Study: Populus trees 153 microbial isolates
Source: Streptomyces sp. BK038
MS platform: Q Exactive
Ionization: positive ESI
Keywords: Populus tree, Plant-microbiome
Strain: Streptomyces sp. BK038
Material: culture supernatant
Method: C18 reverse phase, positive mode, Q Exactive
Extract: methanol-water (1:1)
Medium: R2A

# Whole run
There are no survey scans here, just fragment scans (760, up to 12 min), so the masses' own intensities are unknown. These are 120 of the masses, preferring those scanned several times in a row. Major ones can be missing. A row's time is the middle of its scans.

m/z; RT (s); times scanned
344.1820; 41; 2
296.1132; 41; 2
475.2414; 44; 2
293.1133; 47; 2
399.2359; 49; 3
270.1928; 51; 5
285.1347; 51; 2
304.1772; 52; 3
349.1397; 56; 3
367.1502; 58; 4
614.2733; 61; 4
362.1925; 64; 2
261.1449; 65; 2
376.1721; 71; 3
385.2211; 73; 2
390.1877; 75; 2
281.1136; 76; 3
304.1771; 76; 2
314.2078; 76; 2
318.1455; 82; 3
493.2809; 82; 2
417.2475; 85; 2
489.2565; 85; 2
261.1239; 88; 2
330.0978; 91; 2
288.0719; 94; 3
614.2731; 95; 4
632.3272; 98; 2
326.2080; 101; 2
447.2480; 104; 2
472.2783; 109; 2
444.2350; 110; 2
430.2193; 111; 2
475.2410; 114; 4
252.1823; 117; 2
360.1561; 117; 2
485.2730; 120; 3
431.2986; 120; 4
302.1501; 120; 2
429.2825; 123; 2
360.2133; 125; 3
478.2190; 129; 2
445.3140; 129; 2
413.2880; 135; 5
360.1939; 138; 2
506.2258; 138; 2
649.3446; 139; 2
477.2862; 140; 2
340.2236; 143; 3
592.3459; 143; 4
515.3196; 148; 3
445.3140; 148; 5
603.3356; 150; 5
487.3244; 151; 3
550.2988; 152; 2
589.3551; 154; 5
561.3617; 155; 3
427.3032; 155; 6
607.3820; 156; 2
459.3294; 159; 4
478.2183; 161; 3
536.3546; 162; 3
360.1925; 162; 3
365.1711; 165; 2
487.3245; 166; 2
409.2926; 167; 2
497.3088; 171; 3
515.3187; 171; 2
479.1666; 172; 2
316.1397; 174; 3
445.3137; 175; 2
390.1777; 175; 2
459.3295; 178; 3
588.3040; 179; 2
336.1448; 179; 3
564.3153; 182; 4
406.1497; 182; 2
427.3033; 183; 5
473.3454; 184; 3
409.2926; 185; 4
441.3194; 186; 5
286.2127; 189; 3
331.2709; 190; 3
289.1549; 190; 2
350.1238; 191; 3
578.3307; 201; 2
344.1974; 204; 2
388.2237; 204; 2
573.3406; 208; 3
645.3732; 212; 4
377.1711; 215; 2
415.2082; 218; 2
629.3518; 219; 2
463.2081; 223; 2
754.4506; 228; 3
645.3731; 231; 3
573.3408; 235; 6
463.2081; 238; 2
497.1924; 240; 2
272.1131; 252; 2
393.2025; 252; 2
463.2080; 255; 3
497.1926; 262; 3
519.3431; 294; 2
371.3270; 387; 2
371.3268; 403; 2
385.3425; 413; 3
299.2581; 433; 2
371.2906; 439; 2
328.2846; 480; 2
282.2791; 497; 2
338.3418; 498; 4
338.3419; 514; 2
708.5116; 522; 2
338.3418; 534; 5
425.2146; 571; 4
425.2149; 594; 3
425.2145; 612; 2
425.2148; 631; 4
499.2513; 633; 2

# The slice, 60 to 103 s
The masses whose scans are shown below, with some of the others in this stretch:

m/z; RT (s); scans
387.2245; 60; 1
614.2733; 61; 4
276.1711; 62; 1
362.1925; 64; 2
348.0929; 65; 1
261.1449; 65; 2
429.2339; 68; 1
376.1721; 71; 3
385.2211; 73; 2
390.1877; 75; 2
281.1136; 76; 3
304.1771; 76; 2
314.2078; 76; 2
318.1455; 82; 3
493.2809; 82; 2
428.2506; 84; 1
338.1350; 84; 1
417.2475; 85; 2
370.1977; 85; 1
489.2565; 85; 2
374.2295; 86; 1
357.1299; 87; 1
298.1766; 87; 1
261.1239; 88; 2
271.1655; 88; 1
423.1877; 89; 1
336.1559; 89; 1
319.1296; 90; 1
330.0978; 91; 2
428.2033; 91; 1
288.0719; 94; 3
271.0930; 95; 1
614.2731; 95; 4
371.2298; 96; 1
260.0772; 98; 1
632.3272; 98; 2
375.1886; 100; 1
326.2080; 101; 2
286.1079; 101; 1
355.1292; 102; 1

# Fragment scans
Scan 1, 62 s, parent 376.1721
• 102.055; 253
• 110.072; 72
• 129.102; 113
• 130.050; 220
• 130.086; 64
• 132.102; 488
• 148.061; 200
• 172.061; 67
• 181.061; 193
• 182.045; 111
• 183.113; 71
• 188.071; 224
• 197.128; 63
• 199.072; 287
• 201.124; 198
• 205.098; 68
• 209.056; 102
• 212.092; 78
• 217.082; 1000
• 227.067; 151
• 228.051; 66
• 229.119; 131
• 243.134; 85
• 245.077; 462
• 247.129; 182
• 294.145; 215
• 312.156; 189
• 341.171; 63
Likely formula C15H25N3O8 ([M+H]+, ion C15H26N3O8+).
Annotated peaks: m/z 312.156 C14H22N3O5+ loss of CH2O2 + H2O; m/z 294.145 C14H20N3O4+; m/z 247.129 C10H19N2O5+; m/z 245.077 C9H13N2O6+; m/z 243.134 C11H19N2O4+; m/z 229.119 C10H17N2O4+; m/z 228.051 C9H10NO6+; m/z 227.067 C9H11N2O5+; m/z 217.082 C8H13N2O5+; m/z 212.092 C10H14NO4+; m/z 205.098 C11H13N2O2+; m/z 201.124 C9H17N2O3+; m/z 199.072 C8H11N2O4+; m/z 197.128 C10H17N2O2+; m/z 188.071 C11H10NO2+; m/z 183.113 C9H15N2O2+; m/z 182.045 C8H8NO4+; m/z 181.061 C8H9N2O3+; m/z 172.061 C7H10NO4+; m/z 148.061 C5H10NO4+; m/z 132.102 C6H14NO2+; m/z 130.086 C6H12NO2+; m/z 130.050 C5H8NO3+; m/z 110.072 C5H8N3+; m/z 102.055 C4H8NO2+

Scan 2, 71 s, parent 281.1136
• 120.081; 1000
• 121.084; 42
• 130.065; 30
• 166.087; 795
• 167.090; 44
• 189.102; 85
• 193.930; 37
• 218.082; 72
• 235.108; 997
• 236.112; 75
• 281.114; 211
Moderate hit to Asp-Phe, NC(CC(=O)O)C(=O)NC(Cc1ccccc1)C(=O)O; C13H16N2O5 as [M+H]+. The formula is firmer than the structure.
Annotated peaks: m/z 281.114 C13H17N2O5+ precursor; m/z 235.108 C12H15N2O3+ loss of CH2O2; m/z 166.087 C9H12NO2+; m/z 130.065 C9H8N+; m/z 120.081 C8H10N+

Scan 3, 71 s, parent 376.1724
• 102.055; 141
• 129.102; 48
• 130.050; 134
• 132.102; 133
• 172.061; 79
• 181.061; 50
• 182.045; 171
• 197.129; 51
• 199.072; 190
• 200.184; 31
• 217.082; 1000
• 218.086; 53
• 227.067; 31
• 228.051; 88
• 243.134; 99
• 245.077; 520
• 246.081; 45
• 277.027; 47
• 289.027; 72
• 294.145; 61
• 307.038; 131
Likely formula C15H25N3O8 ([M+H]+, ion C15H26N3O8+).
Annotated peaks: m/z 294.145 C14H20N3O4+; m/z 245.077 C9H13N2O6+; m/z 243.134 C11H19N2O4+; m/z 228.051 C9H10NO6+; m/z 217.082 C8H13N2O5+; m/z 199.072 C8H11N2O4+; m/z 197.129 C10H17N2O2+; m/z 182.045 C8H8NO4+; m/z 181.061 C8H9N2O3+; m/z 172.061 C7H10NO4+; m/z 132.102 C6H14NO2+; m/z 130.050 C5H8NO3+; m/z 102.055 C4H8NO2+

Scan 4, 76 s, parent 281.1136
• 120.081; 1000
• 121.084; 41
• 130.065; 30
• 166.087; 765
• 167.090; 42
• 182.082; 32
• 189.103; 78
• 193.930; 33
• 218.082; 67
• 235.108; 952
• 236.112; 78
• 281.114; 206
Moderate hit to Asp-Phe, NC(CC(=O)O)C(=O)NC(Cc1ccccc1)C(=O)O; C13H16N2O5 as [M+H]+. The formula is firmer than the structure.
Annotated peaks: m/z 281.114 C13H17N2O5+ precursor; m/z 235.108 C12H15N2O3+ loss of CH2O2; m/z 166.087 C9H12NO2+; m/z 130.065 C9H8N+; m/z 120.081 C8H10N+

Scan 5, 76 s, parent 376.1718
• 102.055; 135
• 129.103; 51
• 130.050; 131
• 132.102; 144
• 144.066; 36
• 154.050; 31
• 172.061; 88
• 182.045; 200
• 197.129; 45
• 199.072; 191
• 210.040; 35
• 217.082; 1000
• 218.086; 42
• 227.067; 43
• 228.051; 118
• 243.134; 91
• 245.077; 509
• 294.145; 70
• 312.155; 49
Likely formula C15H25N3O8 ([M+H]+, ion C15H26N3O8+).
Annotated peaks: m/z 312.155 C14H22N3O5+ loss of CH2O2 + H2O; m/z 294.145 C14H20N3O4+; m/z 245.077 C9H13N2O6+; m/z 243.134 C11H19N2O4+; m/z 228.051 C9H10NO6+; m/z 227.067 C9H11N2O5+; m/z 217.082 C8H13N2O5+; m/z 199.072 C8H11N2O4+; m/z 197.129 C10H17N2O2+; m/z 182.045 C8H8NO4+; m/z 172.061 C7H10NO4+; m/z 132.102 C6H14NO2+; m/z 130.050 C5H8NO3+; m/z 102.055 C4H8NO2+

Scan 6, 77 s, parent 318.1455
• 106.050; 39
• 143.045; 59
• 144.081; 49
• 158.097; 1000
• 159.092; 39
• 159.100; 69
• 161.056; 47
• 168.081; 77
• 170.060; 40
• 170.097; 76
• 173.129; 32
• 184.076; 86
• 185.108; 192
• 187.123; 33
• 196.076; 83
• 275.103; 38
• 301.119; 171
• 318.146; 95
Likely formula C16H19N3O4 ([M+H]+, ion C16H20N3O4+).
Structure candidates for C16H19N3O4 [M+H]+, most likely first: 14% CC1NC(C(=O)NC(CO)C(=O)O)Cc2c1[nH]c1ccccc21 (in silico); 86% not listed
Annotated peaks: m/z 318.146 C16H20N3O4+ precursor; m/z 301.119 C16H17N2O4+ loss of NH3; m/z 196.076 C13H10NO+; m/z 185.108 C12H13N2+; m/z 184.076 C12H10NO+; m/z 170.097 C12H12N+; m/z 170.060 C11H8NO+; m/z 168.081 C12H10N+; m/z 161.056 C5H9N2O4+; m/z 158.097 C11H12N+; m/z 144.081 C10H10N+; m/z 143.045 C5H7N2O3+

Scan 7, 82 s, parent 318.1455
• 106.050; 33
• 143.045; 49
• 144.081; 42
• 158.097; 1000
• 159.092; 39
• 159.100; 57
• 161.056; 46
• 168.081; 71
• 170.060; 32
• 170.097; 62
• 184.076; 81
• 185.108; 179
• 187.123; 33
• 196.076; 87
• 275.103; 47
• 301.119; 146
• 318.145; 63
Likely formula C16H19N3O4 ([M+H]+, ion C16H20N3O4+).
Structure candidates for C16H19N3O4 [M+H]+, most likely first: 14% CC1NC(C(=O)NC(CO)C(=O)O)Cc2c1[nH]c1ccccc21 (in silico); 86% not listed
Annotated peaks: m/z 318.145 C16H20N3O4+ precursor; m/z 301.119 C16H17N2O4+ loss of NH3; m/z 275.103 C14H15N2O4+ loss of C2H5N; m/z 196.076 C13H10NO+; m/z 185.108 C12H13N2+; m/z 184.076 C12H10NO+; m/z 170.097 C12H12N+; m/z 168.081 C12H10N+; m/z 161.056 C5H9N2O4+; m/z 158.097 C11H12N+; m/z 144.081 C10H10N+; m/z 143.045 C5H7N2O3+

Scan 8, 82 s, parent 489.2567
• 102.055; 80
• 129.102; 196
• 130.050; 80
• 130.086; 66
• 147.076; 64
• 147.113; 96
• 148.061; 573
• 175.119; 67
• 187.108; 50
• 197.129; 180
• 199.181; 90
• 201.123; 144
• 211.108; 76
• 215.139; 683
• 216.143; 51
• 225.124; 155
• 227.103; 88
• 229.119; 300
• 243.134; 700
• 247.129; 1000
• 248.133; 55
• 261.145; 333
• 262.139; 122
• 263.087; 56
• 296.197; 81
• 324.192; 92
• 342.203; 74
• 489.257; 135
Likely formula C21H36N4O9 ([M+H]+, ion C21H37N4O9+). Likely class: Polypeptides.
Annotated peaks: m/z 489.257 C21H37N4O9+ precursor; m/z 342.203 C16H28N3O5+; m/z 324.192 C16H26N3O4+; m/z 296.197 C15H26N3O3+; m/z 263.087 C9H15N2O7+; m/z 262.139 C10H20N3O5+; m/z 261.145 C11H21N2O5+; m/z 247.129 C10H19N2O5+; m/z 243.134 C11H19N2O4+; m/z 229.119 C10H17N2O4+; m/z 227.103 C10H15N2O4+; m/z 225.124 C11H17N2O3+; m/z 215.139 C10H19N2O3+; m/z 211.108 C10H15N2O3+; m/z 201.123 C9H17N2O3+; m/z 199.181 C11H23N2O+; m/z 197.129 C10H17N2O2+; m/z 187.108 C8H15N2O3+; m/z 175.119 C6H15N4O2+; m/z 148.061 C5H10NO4+; m/z 147.113 C6H15N2O2+; m/z 147.076 C5H11N2O3+; m/z 130.086 C6H12NO2+; m/z 130.050 C5H8NO3+; m/z 102.055 C4H8NO2+

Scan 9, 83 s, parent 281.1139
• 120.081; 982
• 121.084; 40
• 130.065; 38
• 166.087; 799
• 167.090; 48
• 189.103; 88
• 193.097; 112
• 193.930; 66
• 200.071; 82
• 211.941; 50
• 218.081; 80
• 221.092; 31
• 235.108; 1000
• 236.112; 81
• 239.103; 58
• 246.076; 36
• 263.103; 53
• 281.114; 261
[M+H]+ of C13H16N2O5. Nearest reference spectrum Asp-Phe, NC(CC(=O)O)C(=O)NC(Cc1ccccc1)C(=O)O; the fit is partial, so an isomer is as likely.
Annotated peaks: m/z 281.114 C13H17N2O5+ precursor; m/z 263.103 C13H15N2O4+ loss of H2O; m/z 246.076 C13H12NO4+ loss of H2O + NH3; m/z 235.108 C12H15N2O3+ loss of CH2O2; m/z 221.092 C11H13N2O3+ loss of C2H4O2; m/z 218.081 C12H12NO3+ loss of CH5NO2; m/z 200.071 C12H10NO2+; m/z 189.103 C11H13N2O+ loss of C2H4O4; m/z 166.087 C9H12NO2+; m/z 130.065 C9H8N+; m/z 120.081 C8H10N+

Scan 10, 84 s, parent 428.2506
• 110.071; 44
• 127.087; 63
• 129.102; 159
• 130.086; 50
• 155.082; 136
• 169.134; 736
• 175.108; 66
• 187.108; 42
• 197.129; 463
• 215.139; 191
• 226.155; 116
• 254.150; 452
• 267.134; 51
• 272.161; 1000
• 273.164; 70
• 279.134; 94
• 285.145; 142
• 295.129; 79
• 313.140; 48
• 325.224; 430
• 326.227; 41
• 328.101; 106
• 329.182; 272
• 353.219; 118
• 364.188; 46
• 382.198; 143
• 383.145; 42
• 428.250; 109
Likely formula C19H33N5O6 ([M+H]+, ion C19H34N5O6+).
Structure candidates for C19H33N5O6 [M+H]+, most likely first: 16% CC(C)C(N)C(=O)NCC(=O)N1CCCC1C(=O)NC(C(=O)NCC(=O)O)C(C)C (in silico); 5% CC(C)C(N)C(=O)N1CCCC1C(=O)NCC(=O)NC(C(=O)NCC(=O)O)C(C)C; 79% not listed
Annotated peaks: m/z 428.250 C19H34N5O6+ precursor; m/z 382.198 C18H28N3O6+ loss of CH6N2; m/z 364.188 C18H26N3O5+; m/z 353.219 C17H29N4O4+ loss of C2H5NO2; m/z 329.182 C14H25N4O5+ loss of C5H9NO; m/z 325.224 C16H29N4O3+; m/z 313.140 C14H21N2O6+; m/z 295.129 C14H19N2O5+; m/z 285.145 C13H21N2O5+; m/z 279.134 C14H19N2O4+; m/z 272.161 C12H22N3O4+; m/z 267.134 C13H19N2O4+; m/z 254.150 C12H20N3O3+; m/z 226.155 C11H20N3O2+; m/z 215.139 C10H19N2O3+; m/z 197.129 C10H17N2O2+; m/z 187.108 C8H15N2O3+; m/z 175.108 C7H15N2O3+; m/z 169.134 C9H17N2O+; m/z 155.082 C7H11N2O2+; m/z 130.086 C6H12NO2+; m/z 127.087 C6H11N2O+; m/z 110.071 C5H8N3+

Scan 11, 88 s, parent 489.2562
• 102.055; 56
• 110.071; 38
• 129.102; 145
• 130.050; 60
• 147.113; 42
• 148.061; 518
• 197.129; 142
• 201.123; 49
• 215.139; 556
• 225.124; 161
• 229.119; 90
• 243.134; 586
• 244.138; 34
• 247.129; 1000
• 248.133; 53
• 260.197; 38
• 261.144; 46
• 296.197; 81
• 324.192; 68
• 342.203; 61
Likely formula C21H36N4O9 ([M+H]+, ion C21H37N4O9+).
Annotated peaks: m/z 342.203 C16H28N3O5+; m/z 324.192 C16H26N3O4+; m/z 296.197 C15H26N3O3+; m/z 261.144 C11H21N2O5+; m/z 247.129 C10H19N2O5+; m/z 243.134 C11H19N2O4+; m/z 229.119 C10H17N2O4+; m/z 225.124 C11H17N2O3+; m/z 215.139 C10H19N2O3+; m/z 201.123 C9H17N2O3+; m/z 197.129 C10H17N2O2+; m/z 148.061 C5H10NO4+; m/z 147.113 C6H15N2O2+; m/z 130.050 C5H8NO3+; m/z 102.055 C4H8NO2+

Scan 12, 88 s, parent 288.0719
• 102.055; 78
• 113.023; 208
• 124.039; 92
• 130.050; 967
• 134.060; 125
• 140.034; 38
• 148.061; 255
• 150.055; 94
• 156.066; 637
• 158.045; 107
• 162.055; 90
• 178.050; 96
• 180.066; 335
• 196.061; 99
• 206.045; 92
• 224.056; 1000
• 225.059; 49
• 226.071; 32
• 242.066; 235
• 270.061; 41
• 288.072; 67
Likely formula C11H13NO8 ([M+H]+, ion C11H14NO8+).
Annotated peaks: m/z 288.072 C11H14NO8+ precursor; m/z 270.061 C11H12NO7+ loss of H2O; m/z 242.066 C10H12NO6+ loss of CH2O2; m/z 224.056 C10H10NO5+ loss of CH2O2 + H2O; m/z 206.045 C10H8NO4+; m/z 196.061 C9H10NO4+ loss of C2H4O4; m/z 180.066 C9H10NO3+; m/z 178.050 C9H8NO3+; m/z 162.055 C9H8NO2+; m/z 158.045 C6H8NO4+; m/z 156.066 C7H10NO3+; m/z 150.055 C8H8NO2+; m/z 148.061 C5H10NO4+; m/z 134.060 C8H8NO+; m/z 130.050 C5H8NO3+; m/z 124.039 C6H6NO2+; m/z 113.023 C5H5O3+; m/z 102.055 C4H8NO2+

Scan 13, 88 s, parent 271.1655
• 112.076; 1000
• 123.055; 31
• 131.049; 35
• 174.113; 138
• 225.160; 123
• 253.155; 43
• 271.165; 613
Likely formula C13H22N2O4 ([M+H]+, ion C13H23N2O4+).
Annotated peaks: m/z 271.165 C13H23N2O4+ precursor; m/z 253.155 C13H21N2O3+ loss of H2O; m/z 225.160 C12H21N2O2+ loss of CH2O2; m/z 174.113 C8H16NO3+ loss of C5H7NO; m/z 112.076 C6H10NO+

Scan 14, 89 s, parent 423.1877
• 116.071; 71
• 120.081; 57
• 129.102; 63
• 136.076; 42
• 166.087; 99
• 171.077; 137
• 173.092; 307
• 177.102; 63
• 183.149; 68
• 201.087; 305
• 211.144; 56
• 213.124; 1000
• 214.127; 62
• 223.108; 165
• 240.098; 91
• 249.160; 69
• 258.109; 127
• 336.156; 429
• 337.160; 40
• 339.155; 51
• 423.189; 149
Likely formula C19H26N4O7 ([M+H]+, ion C19H27N4O7+).
Annotated peaks: m/z 423.189 C19H27N4O7+ precursor; m/z 339.155 C16H23N2O6+ loss of C3H4N2O; m/z 336.156 C16H22N3O5+ loss of C3H5NO2; m/z 258.109 C10H16N3O5+; m/z 249.160 C14H21N2O2+; m/z 240.098 C10H14N3O4+; m/z 223.108 C11H15N2O3+; m/z 213.124 C10H17N2O3+; m/z 211.144 C11H19N2O2+; m/z 201.087 C8H13N2O4+; m/z 183.149 C10H19N2O+; m/z 177.102 C10H13N2O+; m/z 173.092 C7H13N2O3+; m/z 171.077 C7H11N2O3+; m/z 166.087 C9H12NO2+; m/z 136.076 C8H10NO+; m/z 120.081 C8H10N+; m/z 116.071 C5H10NO2+

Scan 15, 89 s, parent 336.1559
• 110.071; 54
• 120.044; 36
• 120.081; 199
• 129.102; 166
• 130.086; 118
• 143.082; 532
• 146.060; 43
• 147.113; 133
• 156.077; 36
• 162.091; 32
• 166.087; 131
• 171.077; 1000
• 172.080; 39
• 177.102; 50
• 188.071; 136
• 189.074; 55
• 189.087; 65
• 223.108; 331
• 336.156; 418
The ion is C16H22N3O5+.
Annotated peaks: m/z 336.156 C16H22N3O5+ precursor; m/z 223.108 C11H15N2O3+; m/z 189.087 C7H13N2O4+; m/z 188.071 C11H10NO2+; m/z 177.102 C10H13N2O+; m/z 171.077 C7H11N2O3+; m/z 166.087 C9H12NO2+; m/z 147.113 C6H15N2O2+; m/z 146.060 C9H8NO+; m/z 143.082 C6H11N2O2+; m/z 130.086 C6H12NO2+; m/z 120.081 C8H10N+; m/z 110.071 C5H8N3+

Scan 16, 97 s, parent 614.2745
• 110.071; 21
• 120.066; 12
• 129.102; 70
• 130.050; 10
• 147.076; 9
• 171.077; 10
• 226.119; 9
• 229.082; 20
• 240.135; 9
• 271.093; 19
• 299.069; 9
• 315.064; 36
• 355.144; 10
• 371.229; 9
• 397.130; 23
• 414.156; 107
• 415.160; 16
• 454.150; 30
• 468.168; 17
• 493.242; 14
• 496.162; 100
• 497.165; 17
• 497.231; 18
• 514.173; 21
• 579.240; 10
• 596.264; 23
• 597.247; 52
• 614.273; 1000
Level 4: C29H36FN7O7 | [M+H]+.
Annotated peaks: m/z 614.273 C29H37FN7O7+ precursor; m/z 597.247 C29H34FN6O7+ loss of NH3; m/z 596.264 C29H35FN7O6+ loss of H2O; m/z 514.173 C24H25FN5O7+; m/z 496.162 C24H23FN5O6+; m/z 493.242 C22H33N6O7+; m/z 454.150 C17H21FN7O7+; m/z 371.229 C17H31N4O5+; m/z 355.144 C23H19N2O2+; m/z 229.082 C9H13N2O5+; m/z 226.119 C10H16N3O3+; m/z 171.077 C7H11N2O3+; m/z 147.076 C5H11N2O3+; m/z 130.050 C5H8NO3+; m/z 120.066 C4H10NO3+; m/z 110.071 C5H8N3+

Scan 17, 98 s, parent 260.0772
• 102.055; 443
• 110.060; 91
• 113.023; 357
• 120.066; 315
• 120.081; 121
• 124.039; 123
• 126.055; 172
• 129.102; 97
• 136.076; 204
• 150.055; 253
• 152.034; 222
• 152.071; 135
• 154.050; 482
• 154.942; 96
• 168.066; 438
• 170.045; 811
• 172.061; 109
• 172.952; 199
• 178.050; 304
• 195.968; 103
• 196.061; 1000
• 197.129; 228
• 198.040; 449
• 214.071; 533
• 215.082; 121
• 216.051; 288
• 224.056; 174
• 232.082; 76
The ion is C10H14NO7+.
Annotated peaks: m/z 232.082 C9H14NO6+ loss of CO; m/z 224.056 C10H10NO5+ loss of 2 H2O; m/z 216.051 C8H10NO6+ loss of C2H4O; m/z 214.071 C9H12NO5+ loss of CH2O2; m/z 198.040 C8H8NO5+ loss of C2H6O2; m/z 196.061 C9H10NO4+ loss of CH2O2 + H2O; m/z 178.050 C9H8NO3+; m/z 172.061 C7H10NO4+ loss of C3H4O3; m/z 170.045 C7H8NO4+ loss of C3H6O3; m/z 168.066 C8H10NO3+ loss of C2H4O4; m/z 154.050 C7H8NO3+; m/z 152.071 C8H10NO2+; m/z 152.034 C7H6NO3+; m/z 150.055 C8H8NO2+; m/z 136.076 C8H10NO+; m/z 126.055 C6H8NO2+; m/z 124.039 C6H6NO2+; m/z 120.081 C8H10N+; m/z 120.066 C4H10NO3+; m/z 113.023 C5H5O3+; m/z 110.060 C6H8NO+; m/z 102.055 C4H8NO2+

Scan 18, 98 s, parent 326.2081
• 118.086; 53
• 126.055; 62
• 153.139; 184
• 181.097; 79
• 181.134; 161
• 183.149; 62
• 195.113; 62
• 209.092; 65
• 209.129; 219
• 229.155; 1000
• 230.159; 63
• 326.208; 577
Likely formula C16H27N3O4 ([M+H]+, ion C16H28N3O4+).
Annotated peaks: m/z 326.208 C16H28N3O4+ precursor; m/z 229.155 C11H21N2O3+ loss of C5H7NO; m/z 209.129 C11H17N2O2+; m/z 209.092 C10H13N2O3+; m/z 195.113 C10H15N2O2+; m/z 183.149 C10H19N2O+; m/z 181.134 C10H17N2O+; m/z 181.097 C9H13N2O2+; m/z 153.139 C9H17N2+; m/z 126.055 C6H8NO2+; m/z 118.086 C5H12NO2+

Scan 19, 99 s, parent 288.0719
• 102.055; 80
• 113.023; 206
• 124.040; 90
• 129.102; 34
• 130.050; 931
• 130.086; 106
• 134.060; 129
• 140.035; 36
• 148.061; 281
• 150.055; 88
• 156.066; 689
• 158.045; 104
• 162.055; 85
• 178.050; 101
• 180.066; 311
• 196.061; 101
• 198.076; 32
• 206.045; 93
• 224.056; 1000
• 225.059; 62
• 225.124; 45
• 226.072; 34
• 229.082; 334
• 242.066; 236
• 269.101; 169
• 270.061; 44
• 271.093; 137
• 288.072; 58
Likely formula C11H13NO8 ([M+H]+, ion C11H14NO8+).
Annotated peaks: m/z 288.072 C11H14NO8+ precursor; m/z 270.061 C11H12NO7+ loss of H2O; m/z 242.066 C10H12NO6+ loss of CH2O2; m/z 224.056 C10H10NO5+ loss of CH2O2 + H2O; m/z 206.045 C10H8NO4+; m/z 196.061 C9H10NO4+ loss of C2H4O4; m/z 180.066 C9H10NO3+; m/z 178.050 C9H8NO3+; m/z 162.055 C9H8NO2+; m/z 158.045 C6H8NO4+; m/z 156.066 C7H10NO3+; m/z 150.055 C8H8NO2+; m/z 148.061 C5H10NO4+; m/z 134.060 C8H8NO+; m/z 130.050 C5H8NO3+; m/z 124.040 C6H6NO2+; m/z 113.023 C5H5O3+; m/z 102.055 C4H8NO2+

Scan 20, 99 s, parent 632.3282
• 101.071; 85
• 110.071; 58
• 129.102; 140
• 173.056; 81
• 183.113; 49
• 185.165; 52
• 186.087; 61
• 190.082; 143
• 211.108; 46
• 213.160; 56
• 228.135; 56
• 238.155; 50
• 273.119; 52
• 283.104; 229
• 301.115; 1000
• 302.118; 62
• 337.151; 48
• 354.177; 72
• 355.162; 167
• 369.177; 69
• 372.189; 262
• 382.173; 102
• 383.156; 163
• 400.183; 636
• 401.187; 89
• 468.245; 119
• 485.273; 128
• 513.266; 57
Likely formula C26H45N7O11 ([M+H]+, ion C26H46N7O11+).
Annotated peaks: m/z 513.266 C22H37N6O8+; m/z 238.155 C12H20N3O2+; m/z 228.135 C10H18N3O3+; m/z 213.160 C11H21N2O2+; m/z 211.108 C10H15N2O3+; m/z 190.082 C6H12N3O4+; m/z 186.087 C7H12N3O3+; m/z 185.165 C10H21N2O+; m/z 183.113 C9H15N2O2+; m/z 173.056 C6H9N2O4+; m/z 110.071 C5H8N3+; m/z 101.071 C4H9N2O+

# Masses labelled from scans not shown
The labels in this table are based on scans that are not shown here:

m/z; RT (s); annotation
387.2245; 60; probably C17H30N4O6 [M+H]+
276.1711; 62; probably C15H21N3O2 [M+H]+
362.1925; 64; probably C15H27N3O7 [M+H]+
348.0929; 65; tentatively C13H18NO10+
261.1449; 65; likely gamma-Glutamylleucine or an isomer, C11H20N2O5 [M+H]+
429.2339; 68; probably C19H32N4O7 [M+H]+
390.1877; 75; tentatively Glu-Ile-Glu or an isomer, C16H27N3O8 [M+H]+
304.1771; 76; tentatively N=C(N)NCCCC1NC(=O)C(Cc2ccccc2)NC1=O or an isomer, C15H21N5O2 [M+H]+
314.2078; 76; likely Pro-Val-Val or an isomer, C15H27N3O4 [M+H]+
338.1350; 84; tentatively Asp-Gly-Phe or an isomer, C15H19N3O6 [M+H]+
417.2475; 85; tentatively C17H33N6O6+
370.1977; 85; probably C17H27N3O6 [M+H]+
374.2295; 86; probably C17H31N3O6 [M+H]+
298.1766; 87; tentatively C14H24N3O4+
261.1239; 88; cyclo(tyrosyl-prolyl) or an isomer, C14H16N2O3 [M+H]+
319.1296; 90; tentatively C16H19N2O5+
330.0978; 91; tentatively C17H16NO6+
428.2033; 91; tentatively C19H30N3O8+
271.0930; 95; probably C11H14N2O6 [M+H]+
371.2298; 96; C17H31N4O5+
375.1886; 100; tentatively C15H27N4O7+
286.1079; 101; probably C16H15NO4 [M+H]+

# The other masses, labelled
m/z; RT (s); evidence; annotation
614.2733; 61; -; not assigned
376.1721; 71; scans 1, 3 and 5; probably C15H25N3O8 [M+H]+
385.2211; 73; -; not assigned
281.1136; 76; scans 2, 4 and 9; tentatively Asp-Phe or an isomer, C13H16N2O5 [M+H]+
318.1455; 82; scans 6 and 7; probably C16H19N3O4 [M+H]+
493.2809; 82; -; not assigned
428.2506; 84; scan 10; probably C19H33N5O6 [M+H]+
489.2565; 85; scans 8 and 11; probably C21H36N4O9 [M+H]+
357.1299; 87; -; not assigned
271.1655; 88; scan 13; probably C13H22N2O4 [M+H]+
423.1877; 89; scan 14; probably C19H26N4O7 [M+H]+
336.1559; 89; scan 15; C16H22N3O5+
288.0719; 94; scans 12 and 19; probably C11H13NO8 [M+H]+
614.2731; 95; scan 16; probably C29H36FN7O7 [M+H]+
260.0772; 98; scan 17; C10H14NO7+
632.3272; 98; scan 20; probably C26H45N7O11 [M+H]+
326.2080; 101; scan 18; probably C16H27N3O4 [M+H]+
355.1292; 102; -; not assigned